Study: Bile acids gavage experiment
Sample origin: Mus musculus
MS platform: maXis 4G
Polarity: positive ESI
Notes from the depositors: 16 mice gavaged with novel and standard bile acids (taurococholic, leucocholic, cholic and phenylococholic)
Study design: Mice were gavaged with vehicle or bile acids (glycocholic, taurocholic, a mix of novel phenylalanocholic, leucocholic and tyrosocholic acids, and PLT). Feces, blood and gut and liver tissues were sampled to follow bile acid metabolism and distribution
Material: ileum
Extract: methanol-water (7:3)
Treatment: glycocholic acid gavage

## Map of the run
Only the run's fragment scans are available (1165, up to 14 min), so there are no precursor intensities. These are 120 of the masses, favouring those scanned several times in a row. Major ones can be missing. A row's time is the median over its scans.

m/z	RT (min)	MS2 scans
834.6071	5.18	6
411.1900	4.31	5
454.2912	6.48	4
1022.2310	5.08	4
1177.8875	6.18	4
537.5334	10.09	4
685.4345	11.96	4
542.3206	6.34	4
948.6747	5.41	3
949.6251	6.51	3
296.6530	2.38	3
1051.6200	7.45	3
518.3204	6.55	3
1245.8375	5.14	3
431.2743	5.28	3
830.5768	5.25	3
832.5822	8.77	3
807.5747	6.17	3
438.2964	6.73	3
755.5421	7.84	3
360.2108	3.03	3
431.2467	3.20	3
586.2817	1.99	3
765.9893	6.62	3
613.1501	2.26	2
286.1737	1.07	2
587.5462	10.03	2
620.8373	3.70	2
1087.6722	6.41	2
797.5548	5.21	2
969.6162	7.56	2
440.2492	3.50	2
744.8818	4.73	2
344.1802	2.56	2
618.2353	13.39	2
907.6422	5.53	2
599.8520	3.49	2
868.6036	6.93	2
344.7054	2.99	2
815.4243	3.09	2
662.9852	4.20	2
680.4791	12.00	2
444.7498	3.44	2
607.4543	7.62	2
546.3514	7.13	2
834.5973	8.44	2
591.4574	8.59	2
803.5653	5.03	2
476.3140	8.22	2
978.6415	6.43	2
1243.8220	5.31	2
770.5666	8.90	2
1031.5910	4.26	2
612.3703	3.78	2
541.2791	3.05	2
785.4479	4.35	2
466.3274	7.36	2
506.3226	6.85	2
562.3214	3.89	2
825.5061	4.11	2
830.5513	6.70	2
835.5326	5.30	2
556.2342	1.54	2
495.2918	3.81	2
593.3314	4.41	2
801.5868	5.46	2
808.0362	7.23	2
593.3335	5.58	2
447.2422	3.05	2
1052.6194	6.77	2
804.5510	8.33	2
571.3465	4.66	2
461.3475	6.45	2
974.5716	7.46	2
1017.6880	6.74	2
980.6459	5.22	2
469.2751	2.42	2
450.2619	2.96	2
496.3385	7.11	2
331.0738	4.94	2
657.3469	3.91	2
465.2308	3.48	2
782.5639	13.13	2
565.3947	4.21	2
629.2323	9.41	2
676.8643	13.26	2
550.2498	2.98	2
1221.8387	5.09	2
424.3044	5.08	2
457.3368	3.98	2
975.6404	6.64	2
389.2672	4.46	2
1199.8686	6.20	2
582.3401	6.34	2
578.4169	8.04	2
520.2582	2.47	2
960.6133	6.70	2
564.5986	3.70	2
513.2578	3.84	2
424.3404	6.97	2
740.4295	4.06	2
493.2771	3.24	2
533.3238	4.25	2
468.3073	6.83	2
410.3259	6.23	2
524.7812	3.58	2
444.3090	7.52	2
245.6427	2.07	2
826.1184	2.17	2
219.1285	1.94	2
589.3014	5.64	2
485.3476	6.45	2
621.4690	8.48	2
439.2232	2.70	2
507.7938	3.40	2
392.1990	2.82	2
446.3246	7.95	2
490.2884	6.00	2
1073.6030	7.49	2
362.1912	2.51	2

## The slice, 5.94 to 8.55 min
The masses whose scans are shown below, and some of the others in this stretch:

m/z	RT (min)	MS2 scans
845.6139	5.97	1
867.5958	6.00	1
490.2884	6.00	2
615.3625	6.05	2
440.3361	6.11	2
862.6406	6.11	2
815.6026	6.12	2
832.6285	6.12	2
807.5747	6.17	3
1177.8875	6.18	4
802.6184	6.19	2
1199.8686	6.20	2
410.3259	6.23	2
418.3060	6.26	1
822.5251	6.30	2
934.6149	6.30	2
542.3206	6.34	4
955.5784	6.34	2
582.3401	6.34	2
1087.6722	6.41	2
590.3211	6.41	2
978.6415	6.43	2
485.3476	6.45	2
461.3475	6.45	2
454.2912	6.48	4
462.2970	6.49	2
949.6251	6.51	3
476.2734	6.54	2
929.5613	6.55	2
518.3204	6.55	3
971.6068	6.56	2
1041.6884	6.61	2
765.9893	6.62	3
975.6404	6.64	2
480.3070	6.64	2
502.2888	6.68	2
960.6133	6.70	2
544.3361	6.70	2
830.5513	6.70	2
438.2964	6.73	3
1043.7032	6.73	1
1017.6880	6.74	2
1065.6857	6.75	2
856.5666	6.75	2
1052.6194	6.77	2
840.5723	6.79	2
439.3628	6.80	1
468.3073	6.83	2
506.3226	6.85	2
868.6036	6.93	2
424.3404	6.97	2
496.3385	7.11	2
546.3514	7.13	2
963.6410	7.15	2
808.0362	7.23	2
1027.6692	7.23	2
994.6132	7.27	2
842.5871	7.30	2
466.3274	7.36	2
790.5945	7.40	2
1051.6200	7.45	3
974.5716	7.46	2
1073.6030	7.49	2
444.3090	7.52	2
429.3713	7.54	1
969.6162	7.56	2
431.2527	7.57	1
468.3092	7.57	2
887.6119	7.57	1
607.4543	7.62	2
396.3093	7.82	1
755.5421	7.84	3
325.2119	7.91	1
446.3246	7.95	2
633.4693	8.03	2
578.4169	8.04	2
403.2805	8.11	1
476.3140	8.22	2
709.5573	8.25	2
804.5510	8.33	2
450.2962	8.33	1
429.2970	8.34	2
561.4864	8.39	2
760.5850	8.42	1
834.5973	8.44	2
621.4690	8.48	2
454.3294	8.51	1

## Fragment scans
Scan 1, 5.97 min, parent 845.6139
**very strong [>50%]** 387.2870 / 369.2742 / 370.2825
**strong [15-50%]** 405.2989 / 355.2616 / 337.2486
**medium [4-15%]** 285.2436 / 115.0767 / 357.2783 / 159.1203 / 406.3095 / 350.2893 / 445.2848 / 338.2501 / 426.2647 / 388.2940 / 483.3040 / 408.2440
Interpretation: Tentative composition C50H85O10+. Confidence 0.82.

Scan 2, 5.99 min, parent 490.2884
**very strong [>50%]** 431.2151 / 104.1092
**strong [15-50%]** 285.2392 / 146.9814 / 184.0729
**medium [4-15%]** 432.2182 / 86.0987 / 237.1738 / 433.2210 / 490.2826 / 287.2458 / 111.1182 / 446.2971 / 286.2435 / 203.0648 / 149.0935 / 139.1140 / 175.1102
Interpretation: Losses from the precursor: C3H9N to 431.2151. Probably LPC 14:0, C22H46NO7P, as [M+Na]+. This ion alone may not settle the call. Confidence 0.81.

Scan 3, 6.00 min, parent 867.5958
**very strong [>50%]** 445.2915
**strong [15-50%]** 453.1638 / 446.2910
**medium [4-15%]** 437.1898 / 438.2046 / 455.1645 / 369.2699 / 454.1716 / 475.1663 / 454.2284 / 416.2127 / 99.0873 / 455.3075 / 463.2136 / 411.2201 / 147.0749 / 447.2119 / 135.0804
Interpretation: Tentative composition C50H84NaO10+. Confidence 0.80.

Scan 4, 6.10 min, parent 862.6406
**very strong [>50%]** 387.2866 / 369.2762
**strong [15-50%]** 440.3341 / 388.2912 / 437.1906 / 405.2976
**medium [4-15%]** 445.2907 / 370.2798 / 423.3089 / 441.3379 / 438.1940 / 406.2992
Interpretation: Ion formula C50H88NO10+; adduct and structure open. This ion alone may not settle the call.

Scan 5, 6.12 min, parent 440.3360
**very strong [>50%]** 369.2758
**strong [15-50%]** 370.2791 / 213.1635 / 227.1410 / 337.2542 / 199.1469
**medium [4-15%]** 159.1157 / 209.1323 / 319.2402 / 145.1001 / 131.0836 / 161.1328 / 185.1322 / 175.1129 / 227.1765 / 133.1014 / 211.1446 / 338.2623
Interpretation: Ion formula C25H46NO5+; adduct and structure open.

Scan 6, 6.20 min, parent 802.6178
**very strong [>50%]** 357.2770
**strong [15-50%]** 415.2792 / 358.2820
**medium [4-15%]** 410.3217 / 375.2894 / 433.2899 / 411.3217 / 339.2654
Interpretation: [2M+NH4]+ of C24H40O4; probably ChenoDeoxyCholic acid, CC(CCC(=O)O)C1CCC2C3C(O)CC4CC(O)CCC4(C)C3CCC12C or a near isomer. This ion alone may not settle the call. Confidence 0.83.

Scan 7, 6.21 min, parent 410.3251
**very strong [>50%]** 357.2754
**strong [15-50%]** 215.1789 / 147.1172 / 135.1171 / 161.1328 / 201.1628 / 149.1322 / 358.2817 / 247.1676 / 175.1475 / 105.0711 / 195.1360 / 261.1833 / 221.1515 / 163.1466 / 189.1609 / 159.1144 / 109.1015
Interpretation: Appears at about the same time as scan 6, and together they fit one molecule, C24H40O4, as [2M+NH4]+ there and [M+NH4]+ here. So this ion is probably C24H44NO4+.

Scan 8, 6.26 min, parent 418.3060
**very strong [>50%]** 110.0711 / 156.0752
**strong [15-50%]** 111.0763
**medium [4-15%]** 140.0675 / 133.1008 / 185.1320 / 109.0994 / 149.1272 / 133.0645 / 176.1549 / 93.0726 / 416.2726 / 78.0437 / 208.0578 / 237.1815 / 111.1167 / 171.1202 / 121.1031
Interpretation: Ion C24H40N3O3+, likely [M+H]+ of C24H39N3O3; structure open. Confidence 0.88. Class: Carboxylic acids and derivatives.

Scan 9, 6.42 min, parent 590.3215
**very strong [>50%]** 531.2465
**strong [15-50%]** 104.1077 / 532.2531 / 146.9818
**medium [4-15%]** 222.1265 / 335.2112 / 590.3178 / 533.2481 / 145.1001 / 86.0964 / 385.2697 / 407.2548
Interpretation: A weak lead: LPC 22:6, C30H50NO7P, [M+Na]+. Confidence 0.61.

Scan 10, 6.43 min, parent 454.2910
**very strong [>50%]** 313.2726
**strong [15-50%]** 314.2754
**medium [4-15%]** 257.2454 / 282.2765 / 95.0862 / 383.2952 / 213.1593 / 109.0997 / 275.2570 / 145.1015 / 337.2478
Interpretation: [M+H]+ of LPE 16:0, C21H44NO7P (rule-based lipid annotation).

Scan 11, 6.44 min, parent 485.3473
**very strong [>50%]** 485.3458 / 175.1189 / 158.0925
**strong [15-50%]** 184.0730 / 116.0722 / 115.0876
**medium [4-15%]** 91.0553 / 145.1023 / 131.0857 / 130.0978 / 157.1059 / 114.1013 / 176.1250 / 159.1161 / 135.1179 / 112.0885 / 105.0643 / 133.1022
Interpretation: By mass alone: 159.1161 C12H15+, 131.0857 C10H11+. Formula: undetermined. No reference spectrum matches.

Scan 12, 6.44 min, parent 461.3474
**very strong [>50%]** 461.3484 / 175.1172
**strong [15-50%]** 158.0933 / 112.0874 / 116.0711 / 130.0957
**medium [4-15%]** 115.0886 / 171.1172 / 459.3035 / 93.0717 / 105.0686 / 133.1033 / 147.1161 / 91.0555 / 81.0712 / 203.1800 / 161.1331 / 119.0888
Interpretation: By mass alone: 171.1172 C13H15+, 161.1331 C12H17+, 147.1161 C11H15+, 116.0711 C5H10NO2+. Formula: undetermined. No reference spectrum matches.

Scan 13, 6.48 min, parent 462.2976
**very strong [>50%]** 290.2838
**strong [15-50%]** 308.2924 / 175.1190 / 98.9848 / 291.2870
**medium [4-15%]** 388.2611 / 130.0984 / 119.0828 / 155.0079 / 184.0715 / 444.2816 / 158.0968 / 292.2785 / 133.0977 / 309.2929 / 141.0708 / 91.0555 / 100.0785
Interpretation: Probably LPE O-18:3, C23H44NO6P, as [M+H]+. This scan alone may not settle the call. Confidence 0.71.

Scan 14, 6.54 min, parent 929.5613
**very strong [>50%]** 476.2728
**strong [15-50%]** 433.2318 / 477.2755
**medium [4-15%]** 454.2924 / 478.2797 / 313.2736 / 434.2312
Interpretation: Comes out with scan 10, and together they fit one molecule, C21H44NO7P, as [M+H]+ there and [2M+Na]+ here. So this ion is probably C42H88N2NaO14P2+.

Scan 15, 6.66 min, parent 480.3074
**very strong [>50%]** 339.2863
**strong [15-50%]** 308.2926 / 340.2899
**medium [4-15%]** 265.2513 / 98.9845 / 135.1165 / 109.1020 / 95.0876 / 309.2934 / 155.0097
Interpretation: [M+H]+ of LPE 18:1, C23H46NO7P (rule-based lipid annotation). Double-bond position and branching are not determined.

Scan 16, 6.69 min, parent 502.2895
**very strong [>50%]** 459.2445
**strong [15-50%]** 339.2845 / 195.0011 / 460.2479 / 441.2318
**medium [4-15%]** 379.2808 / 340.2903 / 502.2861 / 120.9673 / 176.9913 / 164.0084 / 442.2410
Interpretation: Appears at about the same time as scan 15, and together they fit one molecule, C23H46NO7P, as [M+H]+ there and [M+Na]+ here. So this ion is probably C23H46NNaO7P+.

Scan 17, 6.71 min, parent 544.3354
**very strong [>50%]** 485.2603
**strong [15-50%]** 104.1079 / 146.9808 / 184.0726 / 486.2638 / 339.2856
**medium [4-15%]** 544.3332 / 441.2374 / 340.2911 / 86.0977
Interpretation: Ion formula C26H52NNaO7P+; adduct and structure open. Confidence 1.00.

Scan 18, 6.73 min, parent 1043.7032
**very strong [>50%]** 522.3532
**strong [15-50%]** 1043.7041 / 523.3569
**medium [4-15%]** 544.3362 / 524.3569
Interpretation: Ion formula C52H105N2O14P2+; adduct and structure open. Much of the strong signal is not assigned to this ion.

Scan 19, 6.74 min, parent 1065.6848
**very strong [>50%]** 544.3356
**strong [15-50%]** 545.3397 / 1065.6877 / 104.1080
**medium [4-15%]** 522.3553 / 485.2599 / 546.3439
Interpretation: Ion formula C52H104N2NaO14P2+; adduct and structure open. Much of the strong signal is not assigned to this ion.

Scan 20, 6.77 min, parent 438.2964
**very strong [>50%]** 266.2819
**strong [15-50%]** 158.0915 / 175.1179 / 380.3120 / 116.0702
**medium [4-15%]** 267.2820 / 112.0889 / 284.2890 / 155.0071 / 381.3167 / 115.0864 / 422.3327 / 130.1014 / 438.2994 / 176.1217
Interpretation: Ion C21H45NO6P+, likely [M+H]+ of C21H44NO6P; structure open.

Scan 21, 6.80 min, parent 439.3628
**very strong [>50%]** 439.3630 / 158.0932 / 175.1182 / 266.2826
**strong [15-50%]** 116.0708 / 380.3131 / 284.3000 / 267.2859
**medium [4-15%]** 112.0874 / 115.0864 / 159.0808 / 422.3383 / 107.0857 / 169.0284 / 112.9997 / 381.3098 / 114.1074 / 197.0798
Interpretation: Losses from the precursor: NH3 to 422.3383. Probably FA 18:1 amide of arginine, C24H46N4O3, as [M+H]+. Confidence 0.77.

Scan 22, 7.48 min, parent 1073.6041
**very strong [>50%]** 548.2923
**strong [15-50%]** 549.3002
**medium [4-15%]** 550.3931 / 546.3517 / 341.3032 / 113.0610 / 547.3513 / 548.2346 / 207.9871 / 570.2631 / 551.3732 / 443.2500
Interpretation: Tentative composition C48H96N2NaO18P2+. Much of the strong signal is not assigned to this ion.

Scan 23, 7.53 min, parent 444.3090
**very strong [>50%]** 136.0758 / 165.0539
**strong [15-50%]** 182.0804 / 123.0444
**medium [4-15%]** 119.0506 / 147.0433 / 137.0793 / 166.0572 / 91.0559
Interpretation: Lipid FA 18:2 amide of tyrosine (C27H41NO4, [M+H]+), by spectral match.

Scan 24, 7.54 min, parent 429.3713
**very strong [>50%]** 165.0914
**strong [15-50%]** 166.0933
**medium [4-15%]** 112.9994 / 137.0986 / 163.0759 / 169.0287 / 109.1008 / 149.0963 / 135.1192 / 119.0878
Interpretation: Ion formula C29H49O2+; adduct and structure open. This scan alone may not settle the call. Confidence 0.96.

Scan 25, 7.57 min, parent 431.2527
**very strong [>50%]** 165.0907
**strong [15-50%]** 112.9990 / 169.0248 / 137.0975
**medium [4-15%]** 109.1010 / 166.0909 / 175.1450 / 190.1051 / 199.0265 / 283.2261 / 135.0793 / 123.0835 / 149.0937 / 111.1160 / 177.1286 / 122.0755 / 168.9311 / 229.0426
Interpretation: Tentative composition C24H35N2O5+. Confidence 0.52.

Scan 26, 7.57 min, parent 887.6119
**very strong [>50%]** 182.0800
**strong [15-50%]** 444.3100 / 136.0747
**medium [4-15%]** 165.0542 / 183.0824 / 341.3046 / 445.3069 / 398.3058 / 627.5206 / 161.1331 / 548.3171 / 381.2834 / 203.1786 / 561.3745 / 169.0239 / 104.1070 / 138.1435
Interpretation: Elutes with scan 23, and together they fit one molecule, C27H41NO4, as [M+H]+ there and [2M+H]+ here. That would make the ion C54H83N2O8+.

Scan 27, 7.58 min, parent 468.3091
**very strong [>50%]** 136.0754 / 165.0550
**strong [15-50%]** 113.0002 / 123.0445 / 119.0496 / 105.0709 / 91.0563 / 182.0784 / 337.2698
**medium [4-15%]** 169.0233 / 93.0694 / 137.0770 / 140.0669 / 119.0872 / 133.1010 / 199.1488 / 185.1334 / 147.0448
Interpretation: A weak lead: FA 20:4 amide of tyrosine, C29H41NO4, [M+H]+. Confidence 0.57.

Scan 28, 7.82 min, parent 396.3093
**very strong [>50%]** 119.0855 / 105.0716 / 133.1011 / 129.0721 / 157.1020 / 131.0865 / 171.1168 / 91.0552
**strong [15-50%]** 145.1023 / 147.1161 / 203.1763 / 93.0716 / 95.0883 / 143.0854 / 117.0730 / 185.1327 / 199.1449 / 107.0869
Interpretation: A weak lead: MG 20:4, C23H38O4, [M+NH4]+.

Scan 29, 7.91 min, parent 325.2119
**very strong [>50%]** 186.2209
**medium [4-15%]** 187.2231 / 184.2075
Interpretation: Candidate ion formulas, none certain: C17H29N2O4+, score 0.13. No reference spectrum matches.

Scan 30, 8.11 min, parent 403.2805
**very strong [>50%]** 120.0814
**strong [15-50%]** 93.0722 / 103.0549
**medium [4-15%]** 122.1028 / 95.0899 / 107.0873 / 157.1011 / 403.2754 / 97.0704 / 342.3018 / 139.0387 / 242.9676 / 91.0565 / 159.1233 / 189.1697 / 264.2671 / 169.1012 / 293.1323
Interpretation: By mass alone: 169.1012 C13H13+, 159.1233 C6H15N4O+, 157.1011 C12H13+, 120.0814 C8H10N+, 103.0549 C8H7+. Commonly read as 120.0814 (phenylalanine immonium), though other structures fit. Formula: undetermined. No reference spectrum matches.

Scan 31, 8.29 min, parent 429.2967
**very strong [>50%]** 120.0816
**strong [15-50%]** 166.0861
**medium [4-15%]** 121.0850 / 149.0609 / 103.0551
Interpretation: By mass alone: 120.0816 C8H10N+, 103.0551 C8H7+. Commonly read as 120.0816 (phenylalanine immonium), though other structures fit. Formula: undetermined. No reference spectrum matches.

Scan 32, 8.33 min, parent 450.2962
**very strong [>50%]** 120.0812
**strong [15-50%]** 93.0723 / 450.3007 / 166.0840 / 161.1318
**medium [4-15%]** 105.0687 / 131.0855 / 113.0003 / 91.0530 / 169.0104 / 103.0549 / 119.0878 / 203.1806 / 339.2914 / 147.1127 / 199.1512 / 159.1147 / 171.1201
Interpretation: A weak lead: FA 20:5 amide of phenylalanine, C29H39NO3, [M+H]+. Confidence 0.59.

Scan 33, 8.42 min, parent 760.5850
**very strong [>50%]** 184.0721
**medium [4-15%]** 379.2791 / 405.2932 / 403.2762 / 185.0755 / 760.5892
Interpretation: Ion C42H83NO8P+, likely [M+H]+ of C42H82NO8P; structure open. Confidence 0.93.

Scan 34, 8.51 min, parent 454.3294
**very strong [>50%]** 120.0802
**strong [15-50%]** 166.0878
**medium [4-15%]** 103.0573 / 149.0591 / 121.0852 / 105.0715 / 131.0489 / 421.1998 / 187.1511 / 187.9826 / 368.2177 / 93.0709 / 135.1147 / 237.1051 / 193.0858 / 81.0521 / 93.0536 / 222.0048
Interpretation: By mass alone: 120.0802 C8H10N+. Commonly read as 120.0802 (phenylalanine immonium), though other structures fit. Formula: undetermined. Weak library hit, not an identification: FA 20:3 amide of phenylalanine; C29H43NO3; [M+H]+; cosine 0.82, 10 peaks.

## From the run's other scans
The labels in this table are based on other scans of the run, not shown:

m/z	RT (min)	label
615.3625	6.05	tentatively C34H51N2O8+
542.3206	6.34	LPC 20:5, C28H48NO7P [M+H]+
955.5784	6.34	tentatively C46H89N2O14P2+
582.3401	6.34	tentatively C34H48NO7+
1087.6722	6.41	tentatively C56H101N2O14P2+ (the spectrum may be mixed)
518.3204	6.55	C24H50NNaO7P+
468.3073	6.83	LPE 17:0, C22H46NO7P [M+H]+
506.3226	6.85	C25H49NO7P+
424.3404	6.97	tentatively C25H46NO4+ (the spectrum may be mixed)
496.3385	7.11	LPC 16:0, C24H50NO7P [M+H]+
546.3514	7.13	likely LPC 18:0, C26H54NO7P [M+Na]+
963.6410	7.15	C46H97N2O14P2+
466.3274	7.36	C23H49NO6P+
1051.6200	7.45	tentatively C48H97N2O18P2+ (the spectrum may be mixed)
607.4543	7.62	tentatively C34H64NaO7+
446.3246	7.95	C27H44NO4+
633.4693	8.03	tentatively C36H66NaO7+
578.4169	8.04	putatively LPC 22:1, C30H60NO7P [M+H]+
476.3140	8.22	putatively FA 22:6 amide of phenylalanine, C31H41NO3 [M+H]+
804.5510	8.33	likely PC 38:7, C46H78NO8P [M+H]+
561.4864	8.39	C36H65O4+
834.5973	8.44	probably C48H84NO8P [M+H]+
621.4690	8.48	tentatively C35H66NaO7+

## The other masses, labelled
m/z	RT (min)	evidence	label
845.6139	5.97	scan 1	tentatively C50H85O10+
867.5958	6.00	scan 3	tentatively C50H84NaO10+
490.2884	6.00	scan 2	likely LPC 14:0, C22H46NO7P [M+Na]+
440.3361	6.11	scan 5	probably C25H46NO5+
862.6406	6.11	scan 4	probably C50H88NO10+
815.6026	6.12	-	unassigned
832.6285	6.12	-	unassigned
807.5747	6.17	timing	probably [2M+Na]+ of the molecule that gives 802.6184 (likely ChenoDeoxyCholic acid or an isomer)
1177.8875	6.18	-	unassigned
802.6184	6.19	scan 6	likely ChenoDeoxyCholic acid or an isomer, C24H40O4 [2M+NH4]+
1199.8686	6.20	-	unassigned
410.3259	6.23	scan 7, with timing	probably [M+NH4]+ of the molecule that gives 802.6184 (likely ChenoDeoxyCholic acid or an isomer)
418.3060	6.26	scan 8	probably C24H39N3O3 [M+H]+
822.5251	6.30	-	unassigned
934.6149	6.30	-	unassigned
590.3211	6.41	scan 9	tentatively LPC 22:6, C30H50NO7P [M+Na]+
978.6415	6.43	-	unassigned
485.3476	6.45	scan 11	unassigned
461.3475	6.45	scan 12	unassigned
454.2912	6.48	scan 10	LPE 16:0, C21H44NO7P [M+H]+
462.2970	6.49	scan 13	likely LPE O-18:3, C23H44NO6P [M+H]+
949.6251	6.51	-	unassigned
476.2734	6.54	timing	probably [M+Na]+ of the molecule that gives 454.2912 (LPE 16:0)
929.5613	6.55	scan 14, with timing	probably [2M+Na]+ of the molecule that gives 454.2912 (LPE 16:0)
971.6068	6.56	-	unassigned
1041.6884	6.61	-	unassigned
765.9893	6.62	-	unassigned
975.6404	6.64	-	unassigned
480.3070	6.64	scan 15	LPE 18:1, C23H46NO7P [M+H]+
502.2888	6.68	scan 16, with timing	probably [M+Na]+ of the molecule that gives 480.3070 (LPE 18:1)
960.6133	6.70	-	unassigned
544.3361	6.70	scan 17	C26H52NNaO7P+
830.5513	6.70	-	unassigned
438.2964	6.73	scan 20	probably C21H44NO6P [M+H]+
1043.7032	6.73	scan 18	probably C52H105N2O14P2+ (the spectrum may be mixed)
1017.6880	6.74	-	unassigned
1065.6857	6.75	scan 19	probably C52H104N2NaO14P2+ (the spectrum may be mixed)
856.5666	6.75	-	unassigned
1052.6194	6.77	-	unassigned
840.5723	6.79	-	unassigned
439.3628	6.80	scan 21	likely FA 18:1 amide of arginine, C24H46N4O3 [M+H]+
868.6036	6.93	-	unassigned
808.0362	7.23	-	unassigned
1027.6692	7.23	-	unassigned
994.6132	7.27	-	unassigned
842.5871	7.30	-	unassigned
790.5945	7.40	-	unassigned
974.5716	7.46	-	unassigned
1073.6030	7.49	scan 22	tentatively C48H96N2NaO18P2+ (the spectrum may be mixed)
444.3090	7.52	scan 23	putatively FA 18:2 amide of tyrosine, C27H41NO4 [M+H]+
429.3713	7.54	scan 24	probably C29H49O2+
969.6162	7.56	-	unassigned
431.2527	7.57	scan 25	tentatively C24H35N2O5+
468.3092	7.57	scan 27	tentatively FA 20:4 amide of tyrosine, C29H41NO4 [M+H]+
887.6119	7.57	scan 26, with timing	probably [2M+H]+ of the molecule that gives 444.3090 (putatively FA 18:2 amide of tyrosine)
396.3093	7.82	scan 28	tentatively MG 20:4, C23H38O4 [M+NH4]+
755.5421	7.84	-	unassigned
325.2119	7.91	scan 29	unassigned
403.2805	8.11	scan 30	unassigned
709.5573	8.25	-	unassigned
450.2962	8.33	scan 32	tentatively FA 20:5 amide of phenylalanine, C29H39NO3 [M+H]+
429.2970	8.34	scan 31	unassigned
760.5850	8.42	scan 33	probably C42H82NO8P [M+H]+
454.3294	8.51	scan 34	unassigned

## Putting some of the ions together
- At 6.19 min, 3 masses probably come from one molecule, likely ChenoDeoxyCholic acid or an isomer (C24H40O4): 802.6184 [2M+NH4]+, 410.3259 [M+NH4]+ and 807.5747 [2M+Na]+.
- At 6.48 min, 3 masses probably come from one molecule, LPE 16:0 (C21H44NO7P): 454.2912 [M+H]+, 476.2734 [M+Na]+ and 929.5613 [2M+Na]+.
- At 6.64 min, 2 masses probably come from one molecule, LPE 18:1 (C23H46NO7P): 480.3070 [M+H]+ and 502.2888 [M+Na]+.
- At 7.52 min, 2 masses probably come from one molecule, putatively FA 18:2 amide of tyrosine (C27H41NO4): 444.3090 [M+H]+ and 887.6119 [2M+H]+.